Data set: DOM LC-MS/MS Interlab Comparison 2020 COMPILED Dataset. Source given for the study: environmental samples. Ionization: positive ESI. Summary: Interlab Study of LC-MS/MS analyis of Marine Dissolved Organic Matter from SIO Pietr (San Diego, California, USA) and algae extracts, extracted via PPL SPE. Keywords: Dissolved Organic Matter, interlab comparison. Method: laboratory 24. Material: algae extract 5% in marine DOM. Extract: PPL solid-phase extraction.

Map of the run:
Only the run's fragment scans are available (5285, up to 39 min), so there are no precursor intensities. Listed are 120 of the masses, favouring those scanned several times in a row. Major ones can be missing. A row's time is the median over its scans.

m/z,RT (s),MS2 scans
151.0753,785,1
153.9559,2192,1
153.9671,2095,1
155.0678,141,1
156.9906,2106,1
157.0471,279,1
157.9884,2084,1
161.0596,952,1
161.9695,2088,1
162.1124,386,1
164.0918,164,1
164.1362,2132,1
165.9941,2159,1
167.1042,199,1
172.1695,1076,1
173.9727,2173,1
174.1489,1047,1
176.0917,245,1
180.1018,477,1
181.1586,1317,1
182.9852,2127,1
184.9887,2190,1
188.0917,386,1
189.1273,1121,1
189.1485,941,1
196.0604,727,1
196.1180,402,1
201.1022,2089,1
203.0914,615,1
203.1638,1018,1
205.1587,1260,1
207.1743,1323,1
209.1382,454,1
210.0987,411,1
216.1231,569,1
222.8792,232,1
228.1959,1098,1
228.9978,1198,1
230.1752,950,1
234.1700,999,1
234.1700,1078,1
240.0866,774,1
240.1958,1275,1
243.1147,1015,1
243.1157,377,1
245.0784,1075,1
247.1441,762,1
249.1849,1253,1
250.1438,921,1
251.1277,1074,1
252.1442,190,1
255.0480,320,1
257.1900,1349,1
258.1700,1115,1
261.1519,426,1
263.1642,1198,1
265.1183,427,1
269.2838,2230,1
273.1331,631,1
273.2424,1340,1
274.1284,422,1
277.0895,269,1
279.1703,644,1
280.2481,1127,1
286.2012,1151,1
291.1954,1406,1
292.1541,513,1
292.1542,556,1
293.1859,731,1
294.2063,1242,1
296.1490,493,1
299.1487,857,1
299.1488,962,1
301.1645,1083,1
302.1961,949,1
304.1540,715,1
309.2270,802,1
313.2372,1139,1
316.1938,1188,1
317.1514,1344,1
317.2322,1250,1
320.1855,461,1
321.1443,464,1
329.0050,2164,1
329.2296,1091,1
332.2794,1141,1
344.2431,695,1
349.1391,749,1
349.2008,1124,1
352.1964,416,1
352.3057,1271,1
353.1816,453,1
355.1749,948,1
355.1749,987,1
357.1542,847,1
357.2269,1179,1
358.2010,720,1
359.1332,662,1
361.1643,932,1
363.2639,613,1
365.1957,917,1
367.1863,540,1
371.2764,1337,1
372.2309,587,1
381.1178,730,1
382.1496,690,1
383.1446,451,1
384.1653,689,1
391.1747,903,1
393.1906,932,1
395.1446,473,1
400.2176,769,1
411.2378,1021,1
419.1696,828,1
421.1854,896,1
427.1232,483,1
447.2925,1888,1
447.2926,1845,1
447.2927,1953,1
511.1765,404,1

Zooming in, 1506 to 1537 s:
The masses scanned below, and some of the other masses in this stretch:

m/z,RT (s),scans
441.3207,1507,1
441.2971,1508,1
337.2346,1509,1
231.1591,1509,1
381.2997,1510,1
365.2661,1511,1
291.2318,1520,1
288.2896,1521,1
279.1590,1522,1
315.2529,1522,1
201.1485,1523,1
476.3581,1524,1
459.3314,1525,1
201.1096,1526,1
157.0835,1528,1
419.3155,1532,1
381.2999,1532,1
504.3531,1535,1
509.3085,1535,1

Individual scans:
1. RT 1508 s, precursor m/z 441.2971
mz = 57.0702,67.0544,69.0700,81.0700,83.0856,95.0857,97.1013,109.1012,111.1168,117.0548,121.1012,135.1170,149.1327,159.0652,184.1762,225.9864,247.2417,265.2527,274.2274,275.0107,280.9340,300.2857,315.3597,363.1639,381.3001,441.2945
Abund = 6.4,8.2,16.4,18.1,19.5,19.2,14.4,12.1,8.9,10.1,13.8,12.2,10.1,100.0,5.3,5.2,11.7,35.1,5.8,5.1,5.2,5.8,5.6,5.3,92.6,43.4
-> C26H42NaO4+; most likely C26H42O4 as [M+Na]+. No structure assigned. Another ion of the same compound would help confirm this.
Peak assignments:
  57.0702 C4H9+
  67.0544 C5H7+
  69.0700 C5H9+
  81.0700 C6H9+
  83.0856 C6H11+
  95.0857 C7H11+
  97.1013 C7H13+
  109.1012 C8H13+
  111.1168 C8H15+
  117.0548 C5H9O3+
  121.1012 C9H13+
  135.1170 C10H15+
  149.1327 C11H17+
  159.0652 C7H11O4+
  247.2417 C18H31+
  265.2527 C18H33O+
  381.3001 C23H41O4+ (C3HNa lost)
  441.2945 C26H42NaO4+ precursor

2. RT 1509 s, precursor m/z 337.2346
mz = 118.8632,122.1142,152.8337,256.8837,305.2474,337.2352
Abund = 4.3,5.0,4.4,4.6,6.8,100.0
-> Best ion formula, uncertain: C18H34NaO4+. Another ion of the same compound would help confirm this.

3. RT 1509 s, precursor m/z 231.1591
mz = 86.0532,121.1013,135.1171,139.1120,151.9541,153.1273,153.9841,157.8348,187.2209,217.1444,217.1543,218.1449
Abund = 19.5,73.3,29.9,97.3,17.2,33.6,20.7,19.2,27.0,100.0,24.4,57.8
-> C12H23O4+; most likely C12H22O4 as [M+H]+. No structure assigned.
Peak assignments:
  121.1013 C9H13+
  135.1171 C10H15+
  139.1120 C9H15O+ (C3H8O3 lost)
  153.1273 C10H17O+ (C2H6O3 lost)
  217.1444 C11H21O4+ (CH2 lost)
Candidates for C12H22O4 [M+H]+, with the chance of each:
  Dodecanedioic acid, O=C(O)CCCCCCCCCCC(=O)O 7%
  11-methoxy-11-oxoundecanoic acid, COC(=O)CCCCCCCCCC(=O)O 6%
  not listed 87%

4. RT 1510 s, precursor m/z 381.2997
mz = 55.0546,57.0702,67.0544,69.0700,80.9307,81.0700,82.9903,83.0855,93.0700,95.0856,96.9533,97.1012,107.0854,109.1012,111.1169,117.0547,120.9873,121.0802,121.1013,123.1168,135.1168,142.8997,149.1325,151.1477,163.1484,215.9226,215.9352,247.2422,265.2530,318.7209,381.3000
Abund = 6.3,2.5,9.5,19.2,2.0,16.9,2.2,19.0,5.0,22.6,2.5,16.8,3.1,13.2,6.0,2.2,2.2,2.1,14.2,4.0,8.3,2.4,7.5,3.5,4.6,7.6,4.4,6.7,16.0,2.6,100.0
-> Ion formula C23H41O4+; adduct and structure open. Likely class: Glycerolipids.
Peak assignments:
  55.0546 C4H7+
  57.0702 C4H9+
  67.0544 C5H7+
  69.0700 C5H9+
  81.0700 C6H9+
  83.0855 C6H11+
  93.0700 C7H9+
  95.0856 C7H11+
  97.1012 C7H13+
  107.0854 C8H11+
  109.1012 C8H13+
  111.1169 C8H15+
  117.0547 C5H9O3+
  121.1013 C9H13+
  123.1168 C9H15+
  135.1168 C10H15+
  149.1325 C11H17+
  151.1477 C11H19+
  163.1484 C12H19+
  247.2422 C18H31+
  265.2530 C18H33O+
  381.3000 C23H41O4+ precursor

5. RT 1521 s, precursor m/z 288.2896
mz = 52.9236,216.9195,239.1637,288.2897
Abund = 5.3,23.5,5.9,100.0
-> Ion formula C17H38NO2+; adduct and structure open. This scan alone may not settle the call.

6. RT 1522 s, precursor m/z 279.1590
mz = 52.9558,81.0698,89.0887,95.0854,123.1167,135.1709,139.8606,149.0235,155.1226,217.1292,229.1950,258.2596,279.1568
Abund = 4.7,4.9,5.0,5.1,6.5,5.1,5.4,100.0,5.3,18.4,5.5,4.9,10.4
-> C16H23O4+; most likely C16H22O4 as [M+H]+. No structure assigned. Likely class: Benzene and substituted derivatives.
Peak assignments:
  81.0698 C6H9+
  95.0854 C7H11+
  123.1167 C9H15+
  149.0235 C8H5O3+
  279.1568 C16H23O4+ precursor
Candidates for C16H22O4 [M+H]+, with the chance of each:
  Dibutyl phthalate, CCCCOC(=O)c1ccccc1C(=O)OCCCC 11%
  Octyl hydrogen phthalate, CCCCCCCCOC(=O)c1ccccc1C(=O)O 5%
  Diisobutyl phthalate, CC(C)COC(=O)c1ccccc1C(=O)OCC(C)C 3%
  not listed 81%

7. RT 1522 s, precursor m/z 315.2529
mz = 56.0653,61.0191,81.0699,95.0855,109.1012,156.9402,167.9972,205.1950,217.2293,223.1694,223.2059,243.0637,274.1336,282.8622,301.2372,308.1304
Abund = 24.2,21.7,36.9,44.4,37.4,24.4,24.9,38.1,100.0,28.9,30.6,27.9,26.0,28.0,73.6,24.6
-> Best ion formula, uncertain: C18H35O4+.

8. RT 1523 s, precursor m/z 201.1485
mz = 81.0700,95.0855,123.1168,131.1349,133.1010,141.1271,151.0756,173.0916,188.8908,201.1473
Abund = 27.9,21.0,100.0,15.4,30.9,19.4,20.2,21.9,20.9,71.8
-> C11H21O3+; most likely C11H20O3 as [M+H]+. No structure assigned.
Peak assignments:
  81.0700 C6H9+
  95.0855 C7H11+
  123.1168 C9H15+ (C2H6O3 lost)
  133.1010 C10H13+
  141.1271 C9H17O+ (C2H4O2 lost)
  201.1473 C11H21O3+ precursor

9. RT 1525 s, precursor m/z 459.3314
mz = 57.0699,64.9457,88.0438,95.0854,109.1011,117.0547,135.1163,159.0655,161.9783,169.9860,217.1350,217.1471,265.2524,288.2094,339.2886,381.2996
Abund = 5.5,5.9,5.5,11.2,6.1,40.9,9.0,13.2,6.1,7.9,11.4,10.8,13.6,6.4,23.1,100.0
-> C25H47O7+; most likely C25H46O7 as [M+H]+. No structure assigned.
Peak assignments:
  57.0699 C4H9+
  95.0854 C7H11+
  109.1011 C8H13+
  117.0547 C5H9O3+
  135.1163 C10H15+
  159.0655 C7H11O4+
  265.2524 C18H33O+
  339.2886 C21H39O3+
  381.2996 C23H41O4+ (C2H6O3 lost)
Candidates for C25H46O7 [M+H]+, with the chance of each:
  CCCCCCCCCCCCCCCC(CC(=O)OC(CO)COC(C)=O)OC(C)=O 9%
  not listed 91%

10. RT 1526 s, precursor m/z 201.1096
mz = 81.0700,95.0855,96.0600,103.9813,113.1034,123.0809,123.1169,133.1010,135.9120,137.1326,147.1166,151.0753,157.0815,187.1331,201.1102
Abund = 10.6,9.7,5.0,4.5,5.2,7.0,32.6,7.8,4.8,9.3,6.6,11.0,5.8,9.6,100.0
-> Best ion formula, uncertain: C8H18NaO4+. The call may need more than this one scan.

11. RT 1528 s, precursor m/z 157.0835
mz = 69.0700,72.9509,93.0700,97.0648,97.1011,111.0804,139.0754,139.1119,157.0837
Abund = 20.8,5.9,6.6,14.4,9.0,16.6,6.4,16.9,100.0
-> Best ion formula, uncertain: C6H14NaO3+. This scan alone may not settle the call.

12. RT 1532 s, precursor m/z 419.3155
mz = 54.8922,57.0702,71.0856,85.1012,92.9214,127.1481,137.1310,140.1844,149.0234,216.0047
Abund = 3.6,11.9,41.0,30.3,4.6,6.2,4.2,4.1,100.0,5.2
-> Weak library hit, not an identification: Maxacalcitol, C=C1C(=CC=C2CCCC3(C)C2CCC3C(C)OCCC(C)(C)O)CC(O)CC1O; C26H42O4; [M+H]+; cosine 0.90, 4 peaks. Ranked ion formulas (unconfirmed): C26H43O4+, score 0.86. Top candidate: [M+H]+ of C26H42O4. Under C26H43O4+: assigned product ions: 149.0234 C8H5O3+, 127.1481 C9H19+, 85.1012 C6H13+, 71.0856 C5H11+, 57.0702 C4H9+.

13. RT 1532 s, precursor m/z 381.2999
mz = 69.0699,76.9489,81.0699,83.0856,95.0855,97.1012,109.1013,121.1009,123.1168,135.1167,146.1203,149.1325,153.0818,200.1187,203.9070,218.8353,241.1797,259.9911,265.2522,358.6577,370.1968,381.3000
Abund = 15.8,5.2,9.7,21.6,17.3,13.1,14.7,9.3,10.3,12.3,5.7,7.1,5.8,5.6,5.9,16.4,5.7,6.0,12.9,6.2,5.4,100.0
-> Best ion formula, uncertain: C23H41O4+.
Peak assignments:
  69.0699 C5H9+
  81.0699 C6H9+
  83.0856 C6H11+
  95.0855 C7H11+
  97.1012 C7H13+
  109.1013 C8H13+
  121.1009 C9H13+
  123.1168 C9H15+
  135.1167 C10H15+
  149.1325 C11H17+
  200.1187 C14H16O+•
  241.1797 C14H25O3+
  265.2522 C18H33O+
  381.3000 C23H41O4+ precursor

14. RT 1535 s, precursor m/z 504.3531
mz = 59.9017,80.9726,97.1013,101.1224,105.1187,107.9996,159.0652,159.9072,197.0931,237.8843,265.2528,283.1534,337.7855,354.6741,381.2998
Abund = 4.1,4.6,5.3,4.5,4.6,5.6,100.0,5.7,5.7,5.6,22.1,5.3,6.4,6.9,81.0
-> C26H50NO8+; most likely C26H46O8 as [M+NH4]+. No structure assigned.
Peak assignments:
  97.1013 C7H13+
  159.0652 C7H11O4+
  265.2528 C18H33O+
  381.2998 C23H41O4+

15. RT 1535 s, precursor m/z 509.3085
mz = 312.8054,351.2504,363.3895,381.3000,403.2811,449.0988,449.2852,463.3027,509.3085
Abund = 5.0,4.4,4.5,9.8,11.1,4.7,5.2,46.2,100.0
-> Comes out with scan 14, and the two masses fit one molecule, C26H46O8, as [M+NH4]+ there and [M+Na]+ here. That would make the ion C26H46NaO8+.
Peak assignments:
  351.2504 C19H36NaO4+
  381.3000 C23H41O4+
  403.2811 C23H40NaO4+
  463.3027 C25H44NaO6+ (CH2O2 lost)
  509.3085 C26H46NaO8+ precursor

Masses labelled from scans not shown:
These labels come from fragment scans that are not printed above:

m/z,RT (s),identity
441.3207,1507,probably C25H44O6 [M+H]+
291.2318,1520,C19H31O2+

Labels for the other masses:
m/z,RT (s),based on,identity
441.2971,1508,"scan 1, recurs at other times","probably C26H42O4 [M+Na]+ (perhaps background, or a peak's tail)"
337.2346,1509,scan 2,tentatively C18H34NaO4+
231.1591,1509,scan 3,probably C12H22O4 [M+H]+
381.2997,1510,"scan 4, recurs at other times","C23H41O4+ (perhaps background, or a peak's tail)"
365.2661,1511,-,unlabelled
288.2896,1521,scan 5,probably C17H38NO2+
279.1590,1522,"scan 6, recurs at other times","probably C16H22O4 [M+H]+ (perhaps background, or a peak's tail)"
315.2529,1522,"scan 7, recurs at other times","tentatively C18H35O4+ (perhaps background, or a peak's tail)"
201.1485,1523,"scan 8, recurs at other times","probably C11H20O3 [M+H]+ (perhaps background, or a peak's tail)"
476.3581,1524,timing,probably [M+NH4]+ of the molecule that gives 459.3314 (C25H46O7)
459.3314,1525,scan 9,probably C25H46O7 [M+H]+
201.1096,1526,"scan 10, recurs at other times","tentatively C8H18NaO4+ (perhaps background, or a peak's tail)"
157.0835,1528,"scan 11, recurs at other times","tentatively C6H14NaO3+ (perhaps background, or a peak's tail)"
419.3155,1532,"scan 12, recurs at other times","unlabelled (perhaps background, or a peak's tail)"
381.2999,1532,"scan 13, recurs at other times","tentatively C23H41O4+ (perhaps background, or a peak's tail)"
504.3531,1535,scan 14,probably C26H46O8 [M+NH4]+
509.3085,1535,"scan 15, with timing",probably [M+Na]+ of the molecule that gives 504.3531 (C26H46O8)

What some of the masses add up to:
- At 1525 s, 2 masses probably come from one molecule, C25H46O7: 459.3314 [M+H]+ and 476.3581 [M+NH4]+.
- At 1535 s, 2 masses probably come from one molecule, C26H46O8: 504.3531 [M+NH4]+ and 509.3085 [M+Na]+.